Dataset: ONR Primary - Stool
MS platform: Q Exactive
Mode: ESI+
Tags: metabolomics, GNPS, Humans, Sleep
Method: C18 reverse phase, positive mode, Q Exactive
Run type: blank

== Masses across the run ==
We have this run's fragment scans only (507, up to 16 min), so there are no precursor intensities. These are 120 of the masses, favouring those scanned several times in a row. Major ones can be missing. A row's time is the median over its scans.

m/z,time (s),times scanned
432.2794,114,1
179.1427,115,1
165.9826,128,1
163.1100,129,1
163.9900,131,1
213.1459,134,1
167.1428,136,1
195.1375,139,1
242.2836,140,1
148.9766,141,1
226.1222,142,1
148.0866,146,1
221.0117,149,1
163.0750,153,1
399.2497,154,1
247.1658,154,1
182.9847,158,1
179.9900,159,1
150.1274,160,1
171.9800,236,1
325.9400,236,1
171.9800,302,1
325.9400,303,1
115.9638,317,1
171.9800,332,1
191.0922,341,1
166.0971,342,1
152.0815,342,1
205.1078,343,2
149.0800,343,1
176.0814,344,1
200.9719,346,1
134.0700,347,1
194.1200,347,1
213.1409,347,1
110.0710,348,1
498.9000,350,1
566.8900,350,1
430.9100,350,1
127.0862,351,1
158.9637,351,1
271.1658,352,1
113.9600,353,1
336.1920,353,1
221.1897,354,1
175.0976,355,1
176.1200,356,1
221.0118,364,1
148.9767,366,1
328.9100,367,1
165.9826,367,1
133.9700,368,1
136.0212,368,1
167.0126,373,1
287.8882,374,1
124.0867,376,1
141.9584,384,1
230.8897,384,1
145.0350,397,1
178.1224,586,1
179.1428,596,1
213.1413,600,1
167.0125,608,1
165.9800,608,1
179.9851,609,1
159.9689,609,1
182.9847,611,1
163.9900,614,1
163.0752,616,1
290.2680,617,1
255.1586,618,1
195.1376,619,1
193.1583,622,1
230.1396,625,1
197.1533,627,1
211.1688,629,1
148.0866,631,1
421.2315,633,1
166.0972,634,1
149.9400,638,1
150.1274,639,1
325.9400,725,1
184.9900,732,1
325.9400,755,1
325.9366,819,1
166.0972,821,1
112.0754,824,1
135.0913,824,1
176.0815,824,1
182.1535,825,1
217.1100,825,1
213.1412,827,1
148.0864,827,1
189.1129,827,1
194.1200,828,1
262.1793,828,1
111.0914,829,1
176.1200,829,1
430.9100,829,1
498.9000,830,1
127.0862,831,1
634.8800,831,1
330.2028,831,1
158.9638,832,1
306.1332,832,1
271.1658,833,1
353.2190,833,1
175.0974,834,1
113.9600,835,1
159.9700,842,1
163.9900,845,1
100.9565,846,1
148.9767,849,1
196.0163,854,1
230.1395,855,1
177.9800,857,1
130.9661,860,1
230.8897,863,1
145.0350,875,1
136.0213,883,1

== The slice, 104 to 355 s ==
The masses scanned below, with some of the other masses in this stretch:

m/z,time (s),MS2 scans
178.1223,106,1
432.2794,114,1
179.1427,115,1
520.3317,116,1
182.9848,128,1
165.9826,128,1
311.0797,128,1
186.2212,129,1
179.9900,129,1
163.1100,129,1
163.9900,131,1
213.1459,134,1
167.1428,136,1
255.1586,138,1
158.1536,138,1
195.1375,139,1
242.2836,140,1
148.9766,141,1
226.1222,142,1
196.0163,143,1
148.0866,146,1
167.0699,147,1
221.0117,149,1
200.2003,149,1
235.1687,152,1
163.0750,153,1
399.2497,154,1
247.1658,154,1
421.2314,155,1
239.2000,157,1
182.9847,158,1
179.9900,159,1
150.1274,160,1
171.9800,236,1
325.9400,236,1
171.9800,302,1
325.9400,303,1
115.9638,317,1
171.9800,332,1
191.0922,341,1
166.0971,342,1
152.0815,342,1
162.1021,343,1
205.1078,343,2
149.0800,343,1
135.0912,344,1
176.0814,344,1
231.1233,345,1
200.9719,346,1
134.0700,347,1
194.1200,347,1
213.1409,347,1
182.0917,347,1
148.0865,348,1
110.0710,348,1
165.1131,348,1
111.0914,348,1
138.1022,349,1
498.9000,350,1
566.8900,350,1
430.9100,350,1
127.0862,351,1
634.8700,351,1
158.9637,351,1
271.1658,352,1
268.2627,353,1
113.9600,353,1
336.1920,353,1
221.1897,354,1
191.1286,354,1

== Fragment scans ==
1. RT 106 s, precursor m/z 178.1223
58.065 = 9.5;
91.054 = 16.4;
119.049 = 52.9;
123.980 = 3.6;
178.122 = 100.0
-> Ion formula C11H16NO+; adduct and structure open. (p = 1.00). Likely class: Benzene and substituted derivatives.
Possible structures for C11H16NO [M]+ (probability):
- 0.18 (3-formylphenyl)methyl-trimethylazanium, C[N+](C)(C)Cc1cccc(C=O)c1
- 0.18 (2-formylphenyl)methyl-trimethylazanium, C[N+](C)(C)Cc1ccccc1C=O
- 0.16 trimethyl(phenacyl)azanium, C[N+](C)(C)CC(=O)c1ccccc1
- 0.04 (4-formylphenyl)methyl-trimethylazanium, C[N+](C)(C)Cc1ccc(C=O)cc1
- 0.44 not listed
Assigned peaks:
- 58.065 C3H8N+
- 91.054 C7H7+ (C4H9NO lost)
- 119.049 C8H7O+ (C3H9N lost)
- 178.122 precursor

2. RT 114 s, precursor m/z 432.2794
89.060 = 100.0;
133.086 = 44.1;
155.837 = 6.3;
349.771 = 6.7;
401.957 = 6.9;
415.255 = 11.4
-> [M+NH4]+ of C18H38O10, probably Nonaethylene glycol, OCCOCCOCCOCCOCCOCCOCCOCCOCCO. (p = 0.85). Likely class: Organooxygen compounds.
Possible structures for C18H38O10 [M+NH4]+ (probability):
- 0.85 Nonaethylene glycol, OCCOCCOCCOCCOCCOCCOCCOCCOCCO
- 0.15 not listed
Assigned peaks:
- 89.060 C4H9O2+
- 133.086 C6H13O3+
- 415.255 C18H39O10+ (NH3 lost)

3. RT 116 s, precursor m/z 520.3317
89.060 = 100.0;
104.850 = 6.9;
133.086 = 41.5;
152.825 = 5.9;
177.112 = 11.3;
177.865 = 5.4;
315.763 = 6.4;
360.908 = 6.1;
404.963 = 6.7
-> undecaethylene glycol, OCCOCCOCCOCCOCCOCCOCCOCCOCCOCCOCCO; C22H46O12, [M+NH4]+. No standard was run. (p = 0.93).
Possible structures for C22H46O12 [M+NH4]+ (probability):
- 0.93 undecaethylene glycol, OCCOCCOCCOCCOCCOCCOCCOCCOCCOCCOCCO
- 0.07 not listed
Assigned peaks:
- 89.060 C4H9O2+
- 133.086 C6H13O3+
- 177.112 C8H17O4+

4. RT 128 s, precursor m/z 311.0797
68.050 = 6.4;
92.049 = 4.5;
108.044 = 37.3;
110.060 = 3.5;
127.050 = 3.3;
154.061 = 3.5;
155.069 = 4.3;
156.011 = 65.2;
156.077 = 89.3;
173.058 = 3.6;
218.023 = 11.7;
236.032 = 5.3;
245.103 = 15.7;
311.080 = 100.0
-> C12H14N4O4S, seen as [M+H]+. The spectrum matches Sulfadimethoxine, COc1cc(NS(=O)(=O)c2ccc(N)cc2)nc(OC)n1 (MSI level 2).
Assigned peaks:
- 92.049 C6H6N+
- 108.044 C6H6NO+
- 110.060 C6H8NO+
- 127.050 C5H7N2O2+
- 154.061 C6H8N3O2+
- 156.011 C6H6NO2S+
- 156.077 C6H10N3O2+
- 218.023 C6H8N3O4S+ (C6H7N lost)
- 245.103 C12H13N4O2+ (H2O2S lost)
- 311.080 precursor

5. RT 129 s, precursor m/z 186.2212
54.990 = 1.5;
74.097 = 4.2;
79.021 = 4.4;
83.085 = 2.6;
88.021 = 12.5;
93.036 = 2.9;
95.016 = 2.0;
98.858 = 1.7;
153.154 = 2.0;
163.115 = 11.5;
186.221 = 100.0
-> Best ion formula, uncertain: C12H28N+.

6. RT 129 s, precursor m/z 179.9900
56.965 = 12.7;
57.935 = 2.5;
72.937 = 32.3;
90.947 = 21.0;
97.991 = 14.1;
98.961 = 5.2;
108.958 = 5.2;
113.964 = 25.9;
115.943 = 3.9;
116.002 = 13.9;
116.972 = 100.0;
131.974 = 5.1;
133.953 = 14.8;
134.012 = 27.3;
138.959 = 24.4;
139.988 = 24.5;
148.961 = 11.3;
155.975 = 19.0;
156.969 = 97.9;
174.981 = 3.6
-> Reads as inorganic or metal-containing ion. (p = 0.80)

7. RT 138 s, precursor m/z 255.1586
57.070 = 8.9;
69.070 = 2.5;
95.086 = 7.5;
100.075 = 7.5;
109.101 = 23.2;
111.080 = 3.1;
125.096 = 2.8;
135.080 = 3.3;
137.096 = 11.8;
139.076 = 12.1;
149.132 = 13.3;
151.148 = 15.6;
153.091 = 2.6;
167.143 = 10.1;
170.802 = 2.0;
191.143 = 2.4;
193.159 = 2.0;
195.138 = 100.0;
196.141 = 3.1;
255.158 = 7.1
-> Likely formula C14H22O4 ([M+H]+, ion C14H23O4+). (p = 0.90).
Assigned peaks:
- 57.070 C4H9+
- 95.086 C7H11+
- 109.101 C8H13+
- 137.096 C9H13O+
- 139.076 C8H11O2+
- 149.132 C11H17+
- 151.148 C11H19+
- 167.143 C11H19O+ (C3H4O3 lost)
- 195.138 C12H19O2+ (C2H4O2 lost)
- 255.158 precursor

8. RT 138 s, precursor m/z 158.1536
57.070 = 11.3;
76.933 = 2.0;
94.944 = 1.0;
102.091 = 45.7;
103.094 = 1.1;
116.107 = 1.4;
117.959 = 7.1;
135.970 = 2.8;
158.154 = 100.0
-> Likely formula C9H19NO ([M+H]+, ion C9H20NO+). (p = 0.97).
Assigned peaks:
- 57.070 C4H9+
- 102.091 C5H12NO+ (C4H8 lost)
- 158.154 precursor

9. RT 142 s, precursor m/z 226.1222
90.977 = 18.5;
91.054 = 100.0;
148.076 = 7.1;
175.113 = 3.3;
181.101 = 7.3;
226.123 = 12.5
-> Ion formula C15H16NO+; adduct and structure open. (p = 1.00).
Assigned peaks:
- 91.054 C7H7+
- 148.076 C9H10NO+ (C6H6 lost)
- 181.101 C14H13+ (CH3NO lost)
- 226.123 precursor

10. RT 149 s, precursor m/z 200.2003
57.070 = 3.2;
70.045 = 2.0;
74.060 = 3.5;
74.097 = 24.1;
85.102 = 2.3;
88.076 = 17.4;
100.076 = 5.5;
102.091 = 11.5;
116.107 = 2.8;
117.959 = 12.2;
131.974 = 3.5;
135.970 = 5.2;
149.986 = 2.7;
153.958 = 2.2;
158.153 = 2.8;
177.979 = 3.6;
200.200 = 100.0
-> Likely formula C12H25NO ([M+H]+, ion C12H26NO+). (p = 0.98). Likely class: Fatty Acyls.
Possible structures for C12H25NO [M+H]+ (probability):
- 0.09 N,N-diethyloctanamide, CCCCCCCC(=O)N(CC)CC
- 0.07 Dodecanamide, CCCCCCCCCCCC(N)=O
- 0.84 not listed
Assigned peaks:
- 57.070 C4H9+
- 74.060 C3H8NO+
- 74.097 C4H12N+
- 85.102 C6H13+
- 88.076 C4H10NO+
- 100.076 C5H10NO+
- 102.091 C5H12NO+ (C7H14 lost)
- 116.107 C6H14NO+ (C6H12 lost)
- 158.153 C9H20NO+ (C3H6 lost)
- 200.200 precursor

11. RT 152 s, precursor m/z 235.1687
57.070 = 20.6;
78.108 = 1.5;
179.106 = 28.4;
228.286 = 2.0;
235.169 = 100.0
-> Likely formula C15H22O2 ([M+H]+, ion C15H23O2+). (p = 0.96).
Possible structures for C15H22O2 [M+H]+ (probability):
- 0.43 3,5-Ditert-butyl-4-hydroxybenzaldehyde, CC(C)(C)c1cc(C=O)cc(C(C)(C)C)c1O
- 0.07 3,5-Di-tert-butylsalicylaldehyde, CC(C)(C)c1cc(C=O)c(O)c(C(C)(C)C)c1
- 0.50 not listed
Assigned peaks:
- 57.070 C4H9+
- 179.106 C11H15O2+ (C4H8 lost)
- 235.169 precursor

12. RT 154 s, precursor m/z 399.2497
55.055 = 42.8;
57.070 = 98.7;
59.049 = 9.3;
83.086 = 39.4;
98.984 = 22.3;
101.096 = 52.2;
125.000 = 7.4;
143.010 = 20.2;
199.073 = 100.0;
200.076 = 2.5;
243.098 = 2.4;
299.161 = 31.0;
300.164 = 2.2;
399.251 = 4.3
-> [M+H]+ of C18H39O7P; best candidate, uncertain: Tri(butoxyethyl)phosphate, CCCCOCCOP(=O)(OCCOCCCC)OCCOCCCC. (p = 0.52).
Possible structures for C18H39O7P [M+H]+ (probability):
- 0.52 Tri(butoxyethyl)phosphate, CCCCOCCOP(=O)(OCCOCCCC)OCCOCCCC
- 0.48 not listed
Assigned peaks:
- 55.055 C4H7+
- 57.070 C4H9+
- 59.049 C3H7O+
- 83.086 C6H11+
- 98.984 H4O4P+
- 101.096 C6H13O+
- 125.000 C2H6O4P+
- 143.010 C2H8O5P+
- 199.073 C6H16O5P+
- 299.161 C12H28O6P+
- 399.251 precursor

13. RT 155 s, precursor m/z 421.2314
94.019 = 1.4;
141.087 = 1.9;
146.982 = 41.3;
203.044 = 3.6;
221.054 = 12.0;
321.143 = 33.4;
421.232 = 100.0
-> Comes out with scan 12, and the two masses fit one molecule, C18H39O7P, as [M+H]+ there and [M+Na]+ here. That would make the ion C18H39NaO7P+.
Assigned peaks:
- 146.982 C2H5NaO4P+
- 203.044 C6H13NaO4P+
- 221.054 C6H15NaO5P+
- 321.143 C12H27NaO6P+
- 421.232 precursor

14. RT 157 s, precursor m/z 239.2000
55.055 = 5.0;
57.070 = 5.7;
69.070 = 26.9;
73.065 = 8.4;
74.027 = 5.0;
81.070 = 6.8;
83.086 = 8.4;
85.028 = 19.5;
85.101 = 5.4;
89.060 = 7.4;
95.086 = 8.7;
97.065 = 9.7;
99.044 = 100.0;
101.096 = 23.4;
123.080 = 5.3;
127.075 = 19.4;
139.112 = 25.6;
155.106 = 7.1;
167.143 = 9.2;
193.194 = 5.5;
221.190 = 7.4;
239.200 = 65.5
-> Ion formula C15H27O2+; adduct and structure open. (p = 1.00).
Assigned peaks:
- 55.055 C4H7+
- 57.070 C4H9+
- 69.070 C5H9+
- 73.065 C4H9O+
- 81.070 C6H9+
- 83.086 C6H11+
- 85.028 C4H5O2+
- 85.101 C6H13+
- 95.086 C7H11+
- 97.065 C6H9O+
- 99.044 C5H7O2+
- 101.096 C6H13O+
- 123.080 C8H11O+
- 127.075 C7H11O2+
- 139.112 C9H15O+
- 155.106 C9H15O2+ (C6H12 lost)
- 167.143 C11H19O+ (C4H8O lost)
- 221.190 C15H25O+ (H2O lost)
- 239.200 precursor

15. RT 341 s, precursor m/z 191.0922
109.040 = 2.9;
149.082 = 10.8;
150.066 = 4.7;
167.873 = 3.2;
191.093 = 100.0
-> Ion formula C9H11N4O+; adduct and structure open. (p = 0.90).
Assigned peaks:
- 109.040 C5H5N2O+ (C4H6N2 lost)
- 149.082 C7H9N4+ (C2H2O lost)
- 150.066 C7H8N3O+ (C2H3N lost)
- 191.093 precursor

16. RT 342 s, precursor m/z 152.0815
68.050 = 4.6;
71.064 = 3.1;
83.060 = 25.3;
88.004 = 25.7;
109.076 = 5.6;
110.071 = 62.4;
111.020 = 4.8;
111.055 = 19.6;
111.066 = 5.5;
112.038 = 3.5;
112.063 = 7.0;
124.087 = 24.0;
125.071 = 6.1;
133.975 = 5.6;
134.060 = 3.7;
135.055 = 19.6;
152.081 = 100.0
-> Ion formula C7H10N3O+; adduct and structure open. (p = 1.00).
Assigned peaks:
- 68.050 C4H6N+ (C3H4N2O lost)
- 83.060 C4H7N2+ (C3H3NO lost)
- 109.076 C6H9N2+ (HNCO lost)
- 110.071 C5H8N3+ (C2H2O lost)
- 111.055 C5H7N2O+ (C2H3N lost)
- 124.087 C6H10N3+ (CO lost)
- 125.071 C6H9N2O+ (HCN lost)
- 135.055 C7H7N2O+ (NH3 lost)
- 152.081 precursor

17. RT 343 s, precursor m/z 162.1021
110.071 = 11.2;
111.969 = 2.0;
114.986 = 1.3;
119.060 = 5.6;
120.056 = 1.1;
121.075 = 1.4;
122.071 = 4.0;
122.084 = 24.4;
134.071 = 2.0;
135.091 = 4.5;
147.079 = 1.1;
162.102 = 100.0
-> Likely formula C9H11N3 ([M+H]+, ion C9H12N3+). (p = 0.80).
Assigned peaks:
- 110.071 C5H8N3+ (C4H4 lost)
- 119.060 C7H7N2+ (C2H5N lost)
- 120.056 C6H6N3+ (C3H6 lost)
- 121.075 C7H9N2+ (C2H3N lost)
- 122.071 C6H8N3+ (C3H4 lost)
- 122.084 C7H10N2+•
- 134.071 C7H8N3+ (C2H4 lost)
- 135.091 C8H11N2+ (HCN lost)
- 162.102 precursor

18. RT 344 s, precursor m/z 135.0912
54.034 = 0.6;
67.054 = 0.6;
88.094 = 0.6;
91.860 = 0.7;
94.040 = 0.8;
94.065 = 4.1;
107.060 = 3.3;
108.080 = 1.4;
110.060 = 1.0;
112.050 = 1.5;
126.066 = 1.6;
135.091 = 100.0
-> Ion formula C8H11N2+; adduct and structure open. (p = 0.99).
Assigned peaks:
- 54.034 C3H4N+ (C5H7N lost)
- 67.054 C5H7+ (C3H4N2 lost)
- 94.065 C6H8N+ (C2H3N lost)
- 107.060 C6H7N2+ (C2H4 lost)
- 108.080 C7H10N+ (HCN lost)
- 135.091 precursor

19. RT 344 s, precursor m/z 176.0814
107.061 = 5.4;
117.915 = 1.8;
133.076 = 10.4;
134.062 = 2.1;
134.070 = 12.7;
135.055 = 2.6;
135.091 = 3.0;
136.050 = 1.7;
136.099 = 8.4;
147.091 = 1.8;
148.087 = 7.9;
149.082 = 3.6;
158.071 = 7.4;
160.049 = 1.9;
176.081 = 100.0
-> Ion formula C9H10N3O+; adduct and structure open. (p = 0.99).
Assigned peaks:
- 107.061 C6H7N2+ (C3H3NO lost)
- 133.076 C8H9N2+ (HNCO lost)
- 134.070 C7H8N3+ (C2H2O lost)
- 135.055 C7H7N2O+ (C2H3N lost)
- 136.050 C6H6N3O+ (C3H4 lost)
- 148.087 C8H10N3+ (CO lost)
- 158.071 C9H8N3+ (H2O lost)
- 176.081 precursor

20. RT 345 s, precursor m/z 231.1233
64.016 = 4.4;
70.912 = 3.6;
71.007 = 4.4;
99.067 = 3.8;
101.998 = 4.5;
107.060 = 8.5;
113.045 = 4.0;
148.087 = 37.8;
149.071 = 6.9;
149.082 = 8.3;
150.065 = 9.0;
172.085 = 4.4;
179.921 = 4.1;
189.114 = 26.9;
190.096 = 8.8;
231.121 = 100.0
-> Neutral losses: C2H2O to 189.114. Formula candidates: C12H15N4O+ 0.75. Top candidate: [M+H]+ of C12H14N4O. If C12H15N4O+: peaks explained: 189.114 C10H13N4+, 150.065 C7H8N3O+, 149.082 C7H9N4+, 149.071 C8H9N2O+, 148.087 C8H10N3+, 107.060 C6H7N2+.

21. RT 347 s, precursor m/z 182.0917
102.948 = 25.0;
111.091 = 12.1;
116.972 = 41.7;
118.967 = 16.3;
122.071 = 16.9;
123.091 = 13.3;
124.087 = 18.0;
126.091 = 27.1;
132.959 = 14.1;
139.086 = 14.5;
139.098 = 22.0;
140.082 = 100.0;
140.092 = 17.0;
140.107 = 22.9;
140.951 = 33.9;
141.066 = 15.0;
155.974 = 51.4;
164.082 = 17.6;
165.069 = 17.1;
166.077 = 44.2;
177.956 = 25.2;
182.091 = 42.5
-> Best ion formula, uncertain: C8H12N3O2+. The call may need more than this one scan.

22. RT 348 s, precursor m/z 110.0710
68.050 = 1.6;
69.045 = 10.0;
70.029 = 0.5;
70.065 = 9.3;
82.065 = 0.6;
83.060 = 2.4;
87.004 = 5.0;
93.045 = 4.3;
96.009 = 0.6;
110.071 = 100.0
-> Ion formula C5H8N3+; adduct and structure open. (p = 1.00).
Assigned peaks:
- 68.050 C4H6N+ (CH2N2 lost)
- 69.045 C3H5N2+ (C2H3N lost)
- 70.065 C4H8N+ (CN2 lost)
- 83.060 C4H7N2+ (HCN lost)
- 93.045 C5H5N2+ (NH3 lost)
- 110.071 precursor

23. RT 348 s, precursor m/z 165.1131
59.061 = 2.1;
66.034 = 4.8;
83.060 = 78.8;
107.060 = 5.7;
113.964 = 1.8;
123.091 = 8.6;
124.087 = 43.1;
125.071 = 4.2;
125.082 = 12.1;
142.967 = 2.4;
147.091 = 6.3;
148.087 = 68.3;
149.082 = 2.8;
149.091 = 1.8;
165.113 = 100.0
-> Ion formula C8H13N4+; adduct and structure open. (p = 1.00).
Assigned peaks:
- 66.034 C4H4N+ (C4H9N3 lost)
- 83.060 C4H7N2+ (C4H6N2 lost)
- 107.060 C6H7N2+ (C2H6N2 lost)
- 123.091 C7H11N2+ (CH2N2 lost)
- 124.087 C6H10N3+ (C2H3N lost)
- 125.082 C5H9N4+ (C3H4 lost)
- 148.087 C8H10N3+ (NH3 lost)
- 165.113 precursor

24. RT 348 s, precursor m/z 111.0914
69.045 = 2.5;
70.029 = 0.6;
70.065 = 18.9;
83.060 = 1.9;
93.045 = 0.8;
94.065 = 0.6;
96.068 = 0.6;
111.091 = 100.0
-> Ion formula C6H11N2+; adduct and structure open. (p = 1.00).
Assigned peaks:
- 69.045 C3H5N2+ (C3H6 lost)
- 70.065 C4H8N+ (C2H3N lost)
- 83.060 C4H7N2+ (C2H4 lost)
- 111.091 precursor

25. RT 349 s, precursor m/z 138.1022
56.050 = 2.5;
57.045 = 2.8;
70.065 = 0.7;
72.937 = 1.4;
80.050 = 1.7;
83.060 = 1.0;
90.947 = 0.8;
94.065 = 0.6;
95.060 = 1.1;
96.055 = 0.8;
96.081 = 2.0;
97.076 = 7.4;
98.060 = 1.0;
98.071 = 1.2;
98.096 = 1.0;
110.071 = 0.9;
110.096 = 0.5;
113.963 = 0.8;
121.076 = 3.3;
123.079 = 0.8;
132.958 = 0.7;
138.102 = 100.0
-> Ion formula C7H12N3+; adduct and structure open. (p = 1.00).
Assigned peaks:
- 56.050 C3H6N+ (C4H6N2 lost)
- 57.045 C2H5N2+ (C5H7N lost)
- 70.065 C4H8N+ (C3H4N2 lost)
- 80.050 C5H6N+ (C2H6N2 lost)
- 83.060 C4H7N2+ (C3H5N lost)
- 94.065 C6H8N+ (CH4N2 lost)
- 95.060 C5H7N2+ (C2H5N lost)
- 96.055 C4H6N3+ (C3H6 lost)
- 96.081 C6H10N+ (CH2N2 lost)
- 97.076 C5H9N2+ (C2H3N lost)
- 98.071 C4H8N3+ (C3H4 lost)
- 98.096 C6H12N+ (CN2 lost)
- 110.071 C5H8N3+ (C2H4 lost)
- 121.076 C7H9N2+ (NH3 lost)
- 138.102 precursor

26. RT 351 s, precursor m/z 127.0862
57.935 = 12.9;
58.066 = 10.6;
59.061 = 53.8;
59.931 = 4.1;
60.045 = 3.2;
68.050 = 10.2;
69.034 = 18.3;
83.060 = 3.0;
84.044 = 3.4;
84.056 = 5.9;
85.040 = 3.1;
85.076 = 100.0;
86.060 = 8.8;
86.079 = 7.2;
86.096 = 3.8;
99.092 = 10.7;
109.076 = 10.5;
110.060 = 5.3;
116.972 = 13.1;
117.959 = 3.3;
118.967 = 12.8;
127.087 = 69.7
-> Likely formula C6H10N2O ([M+H]+, ion C6H11N2O+). (p = 0.90).
Possible structures for C6H10N2O [M+H]+ (probability):
- 0.27 2,4-dimethyl-4,5-dihydro-1H-pyrimidin-6-one, CC1=NC(C)CC(=O)N1
- 0.06 2-methyl-1,4,5,6-tetrahydro-1,3-diazepin-7-one, CC1=NCCCC(=O)N1
- 0.67 not listed
Assigned peaks:
- 58.066 C3H8N+ (C3H3NO lost)
- 59.061 C2H7N2+ (C4H4O lost)
- 68.050 C4H6N+ (C2H5NO lost)
- 69.034 C4H5O+ (C2H6N2 lost)
- 85.076 C4H9N2+ (C2H2O lost)
- 86.060 C4H8NO+ (C2H3N lost)
- 99.092 C5H11N2+ (CO lost)
- 109.076 C6H9N2+ (H2O lost)
- 110.060 C6H8NO+ (NH3 lost)
- 127.087 precursor

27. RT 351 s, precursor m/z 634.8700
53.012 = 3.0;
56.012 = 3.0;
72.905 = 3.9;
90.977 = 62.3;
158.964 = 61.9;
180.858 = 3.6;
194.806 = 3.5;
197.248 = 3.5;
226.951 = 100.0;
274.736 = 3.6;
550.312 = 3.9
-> Reads as inorganic or metal-containing ion. (p = 0.80)

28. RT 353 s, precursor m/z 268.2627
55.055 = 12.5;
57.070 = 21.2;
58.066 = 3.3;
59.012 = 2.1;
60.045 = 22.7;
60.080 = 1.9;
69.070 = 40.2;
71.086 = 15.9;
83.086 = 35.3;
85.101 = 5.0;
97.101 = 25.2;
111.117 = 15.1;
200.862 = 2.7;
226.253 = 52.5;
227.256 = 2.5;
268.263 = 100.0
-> Ion formula C17H34NO+; adduct and structure open. (p = 1.00).
Assigned peaks:
- 55.055 C4H7+
- 57.070 C4H9+
- 58.066 C3H8N+
- 60.045 C2H6NO+
- 69.070 C5H9+
- 71.086 C5H11+
- 83.086 C6H11+
- 85.101 C6H13+
- 97.101 C7H13+
- 111.117 C8H15+
- 226.253 C15H32N+ (C2H2O lost)
- 268.263 precursor

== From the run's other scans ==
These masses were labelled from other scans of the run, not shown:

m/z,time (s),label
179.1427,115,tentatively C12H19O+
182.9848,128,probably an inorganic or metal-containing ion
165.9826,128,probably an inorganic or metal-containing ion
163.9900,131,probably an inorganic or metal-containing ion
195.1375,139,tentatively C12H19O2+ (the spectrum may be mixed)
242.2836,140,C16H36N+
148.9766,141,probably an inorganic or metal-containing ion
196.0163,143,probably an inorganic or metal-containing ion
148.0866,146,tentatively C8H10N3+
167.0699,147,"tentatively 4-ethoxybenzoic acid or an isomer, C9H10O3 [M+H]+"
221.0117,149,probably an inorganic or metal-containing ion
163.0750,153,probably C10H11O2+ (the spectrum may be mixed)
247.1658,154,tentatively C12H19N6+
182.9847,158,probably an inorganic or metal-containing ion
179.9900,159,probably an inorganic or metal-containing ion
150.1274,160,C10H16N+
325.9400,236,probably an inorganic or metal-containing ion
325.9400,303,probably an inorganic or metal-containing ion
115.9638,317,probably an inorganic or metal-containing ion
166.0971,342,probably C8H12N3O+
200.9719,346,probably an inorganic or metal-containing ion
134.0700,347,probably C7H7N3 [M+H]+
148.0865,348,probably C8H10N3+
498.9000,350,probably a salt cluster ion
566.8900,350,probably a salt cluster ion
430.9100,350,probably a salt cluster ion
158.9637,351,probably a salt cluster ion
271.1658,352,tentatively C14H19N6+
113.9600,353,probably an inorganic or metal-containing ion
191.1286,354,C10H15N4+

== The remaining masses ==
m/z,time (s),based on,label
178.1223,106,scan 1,C11H16NO+
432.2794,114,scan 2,"likely Nonaethylene glycol, C18H38O10 [M+NH4]+, usually a lab contaminant"
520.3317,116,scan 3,"undecaethylene glycol, C22H46O12 [M+NH4]+, usually a lab contaminant"
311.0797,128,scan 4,"putatively Sulfadimethoxine, C12H14N4O4S [M+H]+, often an added standard"
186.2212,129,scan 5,tentatively C12H28N+
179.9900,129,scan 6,probably an inorganic or metal-containing ion
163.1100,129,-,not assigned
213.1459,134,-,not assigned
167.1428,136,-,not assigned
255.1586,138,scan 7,probably C14H22O4 [M+H]+
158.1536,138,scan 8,probably C9H19NO [M+H]+
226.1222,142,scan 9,C15H16NO+
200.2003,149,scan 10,probably C12H25NO [M+H]+
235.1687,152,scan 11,probably C15H22O2 [M+H]+
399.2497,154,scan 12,"tentatively Tri(butoxyethyl)phosphate, C18H39O7P [M+H]+, usually a lab contaminant"
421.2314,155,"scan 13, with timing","probably [M+Na]+ of the molecule that gives 399.2497 (tentatively Tri(butoxyethyl)phosphate), usually a lab contaminant"
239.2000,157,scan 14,C15H27O2+
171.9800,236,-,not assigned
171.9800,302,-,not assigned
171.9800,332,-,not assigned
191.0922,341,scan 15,C9H11N4O+
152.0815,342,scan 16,C7H10N3O+
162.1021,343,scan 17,probably C9H11N3 [M+H]+
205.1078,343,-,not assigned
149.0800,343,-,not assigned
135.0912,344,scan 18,C8H11N2+
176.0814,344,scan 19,C9H10N3O+
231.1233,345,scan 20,not assigned
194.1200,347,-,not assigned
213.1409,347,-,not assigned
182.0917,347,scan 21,tentatively C8H12N3O2+
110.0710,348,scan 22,C5H8N3+
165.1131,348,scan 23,C8H13N4+
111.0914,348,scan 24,C6H11N2+
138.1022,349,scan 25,C7H12N3+
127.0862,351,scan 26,probably C6H10N2O [M+H]+
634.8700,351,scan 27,probably an inorganic or metal-containing ion
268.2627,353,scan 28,C17H34NO+
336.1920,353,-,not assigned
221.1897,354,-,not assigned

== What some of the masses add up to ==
- At 154 s, 2 masses probably come from one molecule, tentatively Tri(butoxyethyl)phosphate (C18H39O7P), usually a lab contaminant: 399.2497 [M+H]+ and 421.2314 [M+Na]+.